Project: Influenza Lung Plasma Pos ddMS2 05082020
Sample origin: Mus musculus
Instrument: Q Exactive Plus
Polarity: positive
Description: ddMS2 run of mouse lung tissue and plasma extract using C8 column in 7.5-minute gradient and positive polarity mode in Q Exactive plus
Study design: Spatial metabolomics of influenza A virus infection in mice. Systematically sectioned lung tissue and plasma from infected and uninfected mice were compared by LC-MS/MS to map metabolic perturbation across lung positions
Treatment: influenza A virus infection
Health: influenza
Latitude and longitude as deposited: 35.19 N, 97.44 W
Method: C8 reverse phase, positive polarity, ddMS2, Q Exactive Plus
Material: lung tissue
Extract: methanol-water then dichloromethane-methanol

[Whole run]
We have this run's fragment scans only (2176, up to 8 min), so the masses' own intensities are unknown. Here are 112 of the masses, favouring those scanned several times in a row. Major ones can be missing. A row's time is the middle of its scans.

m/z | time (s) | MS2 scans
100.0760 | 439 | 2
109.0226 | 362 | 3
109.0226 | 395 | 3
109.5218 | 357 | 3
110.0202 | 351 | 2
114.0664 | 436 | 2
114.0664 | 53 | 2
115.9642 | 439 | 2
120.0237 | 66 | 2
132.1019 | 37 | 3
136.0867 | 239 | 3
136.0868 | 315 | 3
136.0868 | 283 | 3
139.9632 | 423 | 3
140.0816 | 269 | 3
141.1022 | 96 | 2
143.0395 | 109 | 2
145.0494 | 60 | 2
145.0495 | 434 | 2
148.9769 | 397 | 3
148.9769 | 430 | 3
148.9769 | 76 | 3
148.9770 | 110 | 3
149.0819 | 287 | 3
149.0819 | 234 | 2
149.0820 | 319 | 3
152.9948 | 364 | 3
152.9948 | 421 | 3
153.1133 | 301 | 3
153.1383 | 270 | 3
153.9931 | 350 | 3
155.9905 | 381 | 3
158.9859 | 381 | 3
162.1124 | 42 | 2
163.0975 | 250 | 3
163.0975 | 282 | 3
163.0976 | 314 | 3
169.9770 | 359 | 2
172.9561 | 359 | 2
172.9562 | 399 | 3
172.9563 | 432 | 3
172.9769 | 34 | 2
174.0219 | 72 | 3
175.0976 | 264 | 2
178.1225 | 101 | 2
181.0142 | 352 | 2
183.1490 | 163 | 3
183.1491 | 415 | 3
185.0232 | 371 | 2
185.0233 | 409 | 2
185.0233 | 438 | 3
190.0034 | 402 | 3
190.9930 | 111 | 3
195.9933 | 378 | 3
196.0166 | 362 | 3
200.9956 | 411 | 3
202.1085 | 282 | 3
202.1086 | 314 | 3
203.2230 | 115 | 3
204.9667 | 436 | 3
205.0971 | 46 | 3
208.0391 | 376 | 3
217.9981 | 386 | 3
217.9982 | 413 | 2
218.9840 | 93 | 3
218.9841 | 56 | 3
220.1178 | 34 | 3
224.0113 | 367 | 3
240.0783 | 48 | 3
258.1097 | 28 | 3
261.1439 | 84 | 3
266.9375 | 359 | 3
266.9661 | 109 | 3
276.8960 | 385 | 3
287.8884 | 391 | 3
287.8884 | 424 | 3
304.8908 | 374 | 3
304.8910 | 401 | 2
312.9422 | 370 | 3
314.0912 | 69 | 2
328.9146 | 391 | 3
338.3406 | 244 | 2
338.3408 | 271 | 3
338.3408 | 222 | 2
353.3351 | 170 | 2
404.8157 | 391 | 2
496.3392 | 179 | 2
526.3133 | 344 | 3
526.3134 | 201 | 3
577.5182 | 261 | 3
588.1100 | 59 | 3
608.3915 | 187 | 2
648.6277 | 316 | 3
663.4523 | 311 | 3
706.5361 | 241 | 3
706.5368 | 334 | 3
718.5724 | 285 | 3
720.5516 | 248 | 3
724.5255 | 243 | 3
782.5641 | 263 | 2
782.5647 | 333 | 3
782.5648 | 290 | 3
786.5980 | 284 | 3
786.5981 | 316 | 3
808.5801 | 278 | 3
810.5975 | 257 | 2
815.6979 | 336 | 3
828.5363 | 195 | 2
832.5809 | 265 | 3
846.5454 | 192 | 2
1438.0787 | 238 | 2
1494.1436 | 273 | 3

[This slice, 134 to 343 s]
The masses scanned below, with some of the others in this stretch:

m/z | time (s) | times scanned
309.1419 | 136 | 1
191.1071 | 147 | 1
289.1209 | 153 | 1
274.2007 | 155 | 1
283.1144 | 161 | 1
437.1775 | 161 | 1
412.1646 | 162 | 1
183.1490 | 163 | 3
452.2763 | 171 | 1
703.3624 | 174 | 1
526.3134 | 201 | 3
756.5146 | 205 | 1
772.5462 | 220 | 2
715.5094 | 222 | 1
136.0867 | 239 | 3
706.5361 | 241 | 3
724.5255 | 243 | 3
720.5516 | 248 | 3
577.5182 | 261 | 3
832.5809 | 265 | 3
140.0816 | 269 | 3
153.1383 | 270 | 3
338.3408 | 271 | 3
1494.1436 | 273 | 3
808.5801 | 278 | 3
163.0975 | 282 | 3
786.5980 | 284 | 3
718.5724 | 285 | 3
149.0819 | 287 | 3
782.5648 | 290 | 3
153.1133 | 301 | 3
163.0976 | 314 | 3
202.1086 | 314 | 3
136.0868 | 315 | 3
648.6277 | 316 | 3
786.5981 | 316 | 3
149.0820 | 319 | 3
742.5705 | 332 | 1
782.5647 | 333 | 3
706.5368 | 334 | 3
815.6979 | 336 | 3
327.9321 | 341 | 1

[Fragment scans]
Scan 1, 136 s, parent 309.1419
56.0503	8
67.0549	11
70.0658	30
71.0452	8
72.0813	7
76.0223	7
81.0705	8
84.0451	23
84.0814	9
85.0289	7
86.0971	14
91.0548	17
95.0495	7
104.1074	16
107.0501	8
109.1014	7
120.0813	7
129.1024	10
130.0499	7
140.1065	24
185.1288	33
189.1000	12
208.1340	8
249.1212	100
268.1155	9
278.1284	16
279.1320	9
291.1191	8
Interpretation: Neutral losses: C2H4O2 to 249.1212. Small ions: 130.0499 C5H8NO3+, 120.0813 C8H10N+, 109.1014 C8H13+, 107.0501 C7H7O+, 104.1074 C5H14NO+, 95.0495 C6H7O+, 91.0548 C7H7+, 86.0971 C5H12N+, 85.0289 C4H5O2+, 84.0814 C5H10N+, 84.0451 C4H6NO+, 81.0705 C6H9+, 72.0813 C4H10N+, 70.0658 C4H8N+, 67.0549 C5H7+, 56.0503 C3H6N+. Commonly read as 104.1074 (choline), 91.0548 (benzyl or tropylium), 84.0451 (glutamate or glutamine fragment), though other structures fit.

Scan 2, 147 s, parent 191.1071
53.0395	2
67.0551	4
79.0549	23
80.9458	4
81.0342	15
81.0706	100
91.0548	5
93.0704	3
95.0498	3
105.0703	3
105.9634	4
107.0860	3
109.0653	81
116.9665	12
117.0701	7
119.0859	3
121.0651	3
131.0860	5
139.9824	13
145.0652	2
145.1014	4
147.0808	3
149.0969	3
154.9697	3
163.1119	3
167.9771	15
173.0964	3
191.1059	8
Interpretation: Best ion formula, uncertain: C12H15O2+. Estimated probability 0.89.
Peak assignments: 191.1059 C12H15O2+ precursor | 131.0860 C10H11+ | 117.0701 C9H9+ | 109.0653 C7H9O+ | 91.0548 C7H7+ | 81.0706 C6H9+ | 81.0342 C5H5O+ | 79.0549 C6H7+

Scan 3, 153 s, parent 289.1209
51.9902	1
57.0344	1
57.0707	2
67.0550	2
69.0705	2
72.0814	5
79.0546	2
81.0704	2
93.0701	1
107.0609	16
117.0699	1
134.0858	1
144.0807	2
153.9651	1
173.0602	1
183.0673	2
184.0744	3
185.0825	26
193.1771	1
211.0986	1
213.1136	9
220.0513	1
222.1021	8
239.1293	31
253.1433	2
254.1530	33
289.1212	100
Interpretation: Candidate ion formulas, none certain: C15H18ClN4+ 0.72. If right, neutral C15H17ClN4, [M+H]+. Under C15H18ClN4+: peaks explained: 239.1293 C14H15N4+, 213.1136 C12H13N4+, 185.0825 C10H9N4+, 183.0673 C10H7N4+, 144.0807 C10H10N+, 107.0609 C6H7N2+, 81.0704 C6H9+, 79.0546 C6H7+, 72.0814 C4H10N+, 69.0705 C5H9+, 67.0550 C5H7+, 57.0707 C4H9+.

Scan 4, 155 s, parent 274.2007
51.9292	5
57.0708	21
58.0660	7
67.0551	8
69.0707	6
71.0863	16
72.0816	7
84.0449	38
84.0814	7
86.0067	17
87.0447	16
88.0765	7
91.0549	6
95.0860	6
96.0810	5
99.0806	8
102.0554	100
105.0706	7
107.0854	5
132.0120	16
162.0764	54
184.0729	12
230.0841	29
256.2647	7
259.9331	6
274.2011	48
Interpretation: Ion C14H28NO4+, likely [M+H]+ of C14H27NO4; structure open. Estimated probability 0.87.
Peak assignments: 274.2011 C14H28NO4+ precursor | 162.0764 C6H12NO4+ | 107.0854 C8H11+ | 105.0706 C8H9+ | 102.0554 C4H8NO2+ | 99.0806 C6H11O+ | 96.0810 C6H10N+ | 95.0860 C7H11+ | 91.0549 C7H7+ | 88.0765 C4H10NO+ | 87.0447 C4H7O2+ | 84.0814 C5H10N+ | 84.0449 C4H6NO+ | 72.0816 C4H10N+ | 71.0863 C5H11+ | 69.0707 C5H9+ | 67.0551 C5H7+ | 58.0660 C3H8N+ | 57.0708 C4H9+
Candidates for C14H27NO4 [M+H]+, with the chance of each: CCCCCC(CC)NC(CCCC(=O)O)C(=O)O, p=7% | 3-[2-carboxyethyl(octan-3-yl)amino]propanoic acid, CCCCCC(CC)N(CCC(=O)O)CCC(=O)O, p=7% | none of these, p=86%

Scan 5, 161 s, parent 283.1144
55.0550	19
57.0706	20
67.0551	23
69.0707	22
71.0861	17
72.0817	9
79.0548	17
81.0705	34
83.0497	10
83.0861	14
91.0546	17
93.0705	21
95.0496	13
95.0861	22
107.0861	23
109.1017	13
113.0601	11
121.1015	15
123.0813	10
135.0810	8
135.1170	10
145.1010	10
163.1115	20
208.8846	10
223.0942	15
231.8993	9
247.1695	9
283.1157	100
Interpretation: Ion C12H20NaO6+, likely [M+Na]+ of C12H20O6; structure open. Estimated probability 0.76.
Peak assignments: 283.1157 C12H20NaO6+ precursor | 223.0942 C10H16NaO4+ | 163.1115 C11H15O+ | 145.1010 C11H13+ | 135.1170 C10H15+ | 135.0810 C9H11O+ | 123.0813 C8H11O+ | 121.1015 C9H13+ | 113.0601 C6H9O2+ | 109.1017 C8H13+ | 107.0861 C8H11+ | 95.0861 C7H11+ | 95.0496 C6H7O+ | 93.0705 C7H9+ | 91.0546 C7H7+ | 83.0861 C6H11+ | 83.0497 C5H7O+ | 81.0705 C6H9+ | 79.0548 C6H7+ | 71.0861 C5H11+ | 69.0707 C5H9+ | 67.0551 C5H7+ | 57.0706 C4H9+ | 55.0550 C4H7+

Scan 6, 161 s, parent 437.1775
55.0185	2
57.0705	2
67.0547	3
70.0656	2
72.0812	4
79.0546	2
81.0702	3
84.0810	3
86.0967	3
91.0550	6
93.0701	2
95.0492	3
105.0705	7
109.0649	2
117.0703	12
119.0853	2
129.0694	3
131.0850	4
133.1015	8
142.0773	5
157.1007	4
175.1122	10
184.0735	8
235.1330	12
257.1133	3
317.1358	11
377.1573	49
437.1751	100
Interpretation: Neutral losses: C2H4O2 to 377.1573. Small ions: 133.1015 C10H13+, 117.0703 C9H9+, 105.0705 C8H9+, 91.0550 C7H7+, 86.0967 C5H12N+, 84.0810 C5H10N+, 81.0702 C6H9+, 72.0812 C4H10N+, 67.0547 C5H7+.

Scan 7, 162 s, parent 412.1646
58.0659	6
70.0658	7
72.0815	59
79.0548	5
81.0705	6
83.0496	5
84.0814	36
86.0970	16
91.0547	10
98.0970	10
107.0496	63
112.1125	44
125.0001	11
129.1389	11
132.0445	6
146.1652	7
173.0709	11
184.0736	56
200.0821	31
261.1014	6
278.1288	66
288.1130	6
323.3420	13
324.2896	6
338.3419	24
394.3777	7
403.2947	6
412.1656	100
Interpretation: Small ions: 146.1652 C7H20N3+, 129.1389 C7H17N2+, 112.1125 C7H14N+, 107.0496 C7H7O+, 98.0970 C6H12N+, 91.0547 C7H7+, 86.0970 C5H12N+, 84.0814 C5H10N+, 83.0496 C5H7O+, 81.0705 C6H9+, 79.0548 C6H7+, 72.0815 C4H10N+, 70.0658 C4H8N+, 58.0659 C3H8N+. Commonly read as 84.0814 (lysine or pipecolate immonium), though other structures fit. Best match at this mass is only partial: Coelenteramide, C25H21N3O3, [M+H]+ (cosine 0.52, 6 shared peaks).

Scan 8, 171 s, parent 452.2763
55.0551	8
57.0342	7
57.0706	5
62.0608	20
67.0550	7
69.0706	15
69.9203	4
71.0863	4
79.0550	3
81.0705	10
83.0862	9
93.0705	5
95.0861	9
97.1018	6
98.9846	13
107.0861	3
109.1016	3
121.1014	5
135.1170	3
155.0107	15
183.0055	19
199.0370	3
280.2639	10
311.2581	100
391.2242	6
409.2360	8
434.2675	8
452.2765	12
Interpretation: Tentatively the lipid LPE 16:1 (C21H42NO7P, [M+H]+). Estimated probability 0.54.
Peak assignments: 452.2765 C21H43NO7P+ precursor | 434.2675 C21H41NO6P+ | 409.2360 C19H38O7P+ | 391.2242 C19H36O6P+ | 311.2581 C19H35O3+ | 280.2639 C18H34NO+ | 183.0055 C4H8O6P+ | 155.0107 C3H8O5P+ | 121.1014 C9H13+ | 98.9846 H4O4P+ | 97.1018 C7H13+ | 95.0861 C7H11+ | 93.0705 C7H9+ | 83.0862 C6H11+ | 81.0705 C6H9+ | 69.0706 C5H9+ | 67.0550 C5H7+ | 62.0608 C2H8NO+ | 57.0706 C4H9+ | 57.0342 C3H5O+ | 55.0551 C4H7+

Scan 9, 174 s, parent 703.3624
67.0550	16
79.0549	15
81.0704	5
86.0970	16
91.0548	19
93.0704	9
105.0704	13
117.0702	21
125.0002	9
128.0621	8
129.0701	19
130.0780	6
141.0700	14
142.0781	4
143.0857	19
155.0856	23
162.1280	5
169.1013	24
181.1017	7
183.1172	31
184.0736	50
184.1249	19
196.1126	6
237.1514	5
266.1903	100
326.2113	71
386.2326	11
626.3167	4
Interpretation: Small ions: 169.1013 C13H13+, 162.1280 C11H16N+, 155.0856 C12H11+, 143.0857 C11H11+, 141.0700 C11H9+, 129.0701 C10H9+, 117.0702 C9H9+, 105.0704 C8H9+, 93.0704 C7H9+, 91.0548 C7H7+, 86.0970 C5H12N+, 79.0549 C6H7+, 67.0550 C5H7+. Commonly read as 91.0548 (benzyl or tropylium), though other structures fit.

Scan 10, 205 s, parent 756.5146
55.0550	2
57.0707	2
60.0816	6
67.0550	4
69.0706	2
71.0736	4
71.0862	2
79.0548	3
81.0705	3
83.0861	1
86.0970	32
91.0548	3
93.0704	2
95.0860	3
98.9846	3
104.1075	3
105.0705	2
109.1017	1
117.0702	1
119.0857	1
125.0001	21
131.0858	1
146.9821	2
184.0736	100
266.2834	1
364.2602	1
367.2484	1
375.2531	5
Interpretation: Small ions: 86.0970 C5H12N+, 60.0816 C3H10N+.

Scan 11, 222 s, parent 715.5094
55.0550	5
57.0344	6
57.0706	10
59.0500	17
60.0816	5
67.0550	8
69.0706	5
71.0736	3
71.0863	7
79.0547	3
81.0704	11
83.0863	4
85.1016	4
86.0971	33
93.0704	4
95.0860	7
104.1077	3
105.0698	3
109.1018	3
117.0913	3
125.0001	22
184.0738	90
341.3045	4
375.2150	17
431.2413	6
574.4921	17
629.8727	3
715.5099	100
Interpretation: Neutral losses: C2H8NO4P to 574.4921. Small ions: 95.0860 C7H11+, 86.0971 C5H12N+, 81.0704 C6H9+, 71.0863 C5H11+, 69.0706 C5H9+, 67.0550 C5H7+, 60.0816 C3H10N+, 59.0500 C3H7O+, 57.0706 C4H9+, 57.0344 C3H5O+, 55.0550 C4H7+.

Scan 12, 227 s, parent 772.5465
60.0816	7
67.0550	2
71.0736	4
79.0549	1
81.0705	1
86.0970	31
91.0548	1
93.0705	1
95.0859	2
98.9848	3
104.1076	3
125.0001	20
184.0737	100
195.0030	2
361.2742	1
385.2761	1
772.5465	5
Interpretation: Probably PC 34:3;O, C42H78NO9P, as [M+H]+. Estimated probability 0.86.
Peak assignments: 772.5465 C42H79NO9P+ precursor | 184.0737 C5H15NO4P+ | 125.0001 C2H6O4P+ | 86.0970 C5H12N+ | 60.0816 C3H10N+

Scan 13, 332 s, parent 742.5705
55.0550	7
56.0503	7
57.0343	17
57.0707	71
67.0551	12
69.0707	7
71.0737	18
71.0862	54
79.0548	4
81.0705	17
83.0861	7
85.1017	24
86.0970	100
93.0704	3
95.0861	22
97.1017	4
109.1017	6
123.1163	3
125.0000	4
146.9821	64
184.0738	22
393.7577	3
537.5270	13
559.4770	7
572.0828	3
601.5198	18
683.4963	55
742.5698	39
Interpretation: Best ion formula, uncertain: C40H82NNaO7P+. Estimated probability 0.53.
Peak assignments: 742.5698 C40H82NNaO7P+ precursor | 537.5270 C35H69O3+ | 146.9821 C2H5NaO4P+ | 109.1017 C8H13+ | 97.1017 C7H13+ | 95.0861 C7H11+ | 86.0970 C5H12N+ | 85.1017 C6H13+ | 83.0861 C6H11+ | 81.0705 C6H9+ | 71.0862 C5H11+ | 69.0707 C5H9+ | 67.0551 C5H7+ | 57.0707 C4H9+ | 57.0343 C3H5O+ | 56.0503 C3H6N+ | 55.0550 C4H7+

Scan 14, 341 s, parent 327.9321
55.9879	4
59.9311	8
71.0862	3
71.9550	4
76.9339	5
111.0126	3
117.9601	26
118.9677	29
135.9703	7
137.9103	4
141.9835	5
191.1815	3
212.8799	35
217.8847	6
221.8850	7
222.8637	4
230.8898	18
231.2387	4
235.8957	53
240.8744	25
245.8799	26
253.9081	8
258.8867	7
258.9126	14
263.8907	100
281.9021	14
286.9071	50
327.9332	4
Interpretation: Likely inorganic or metal-containing ion. Estimated probability 0.80.

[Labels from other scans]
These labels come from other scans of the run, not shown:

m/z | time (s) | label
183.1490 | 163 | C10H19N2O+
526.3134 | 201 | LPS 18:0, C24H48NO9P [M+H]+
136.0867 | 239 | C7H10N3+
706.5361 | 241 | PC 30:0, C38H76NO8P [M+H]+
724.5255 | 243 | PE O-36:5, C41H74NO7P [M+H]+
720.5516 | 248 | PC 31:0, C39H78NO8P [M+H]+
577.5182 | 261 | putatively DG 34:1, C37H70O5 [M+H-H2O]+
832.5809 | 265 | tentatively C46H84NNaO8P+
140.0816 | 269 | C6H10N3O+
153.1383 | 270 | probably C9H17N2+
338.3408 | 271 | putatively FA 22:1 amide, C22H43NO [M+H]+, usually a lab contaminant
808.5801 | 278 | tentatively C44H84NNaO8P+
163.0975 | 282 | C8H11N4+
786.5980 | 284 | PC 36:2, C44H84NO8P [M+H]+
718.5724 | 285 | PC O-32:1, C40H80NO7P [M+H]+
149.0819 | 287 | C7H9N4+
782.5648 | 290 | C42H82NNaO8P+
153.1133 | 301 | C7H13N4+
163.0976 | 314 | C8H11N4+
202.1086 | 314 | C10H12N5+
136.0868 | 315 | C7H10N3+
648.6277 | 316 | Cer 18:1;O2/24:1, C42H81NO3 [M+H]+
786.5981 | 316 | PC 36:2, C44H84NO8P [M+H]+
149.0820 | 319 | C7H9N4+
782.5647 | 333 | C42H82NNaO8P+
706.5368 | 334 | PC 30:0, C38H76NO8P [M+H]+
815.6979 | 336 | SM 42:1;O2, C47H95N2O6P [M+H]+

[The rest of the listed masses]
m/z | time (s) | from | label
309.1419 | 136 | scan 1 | unlabelled
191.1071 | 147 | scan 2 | tentatively C12H15O2+
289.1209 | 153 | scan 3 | unlabelled
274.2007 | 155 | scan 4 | probably C14H27NO4 [M+H]+
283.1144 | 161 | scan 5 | probably C12H20O6 [M+Na]+
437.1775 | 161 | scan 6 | unlabelled
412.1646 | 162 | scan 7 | unlabelled
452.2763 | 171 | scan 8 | tentatively LPE 16:1, C21H42NO7P [M+H]+
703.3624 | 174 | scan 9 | unlabelled
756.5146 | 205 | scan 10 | unlabelled
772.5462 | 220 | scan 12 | likely PC 34:3;O, C42H78NO9P [M+H]+
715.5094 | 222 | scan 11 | unlabelled
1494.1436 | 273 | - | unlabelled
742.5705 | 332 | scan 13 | tentatively C40H82NNaO7P+
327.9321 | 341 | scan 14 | probably an inorganic or metal-containing ion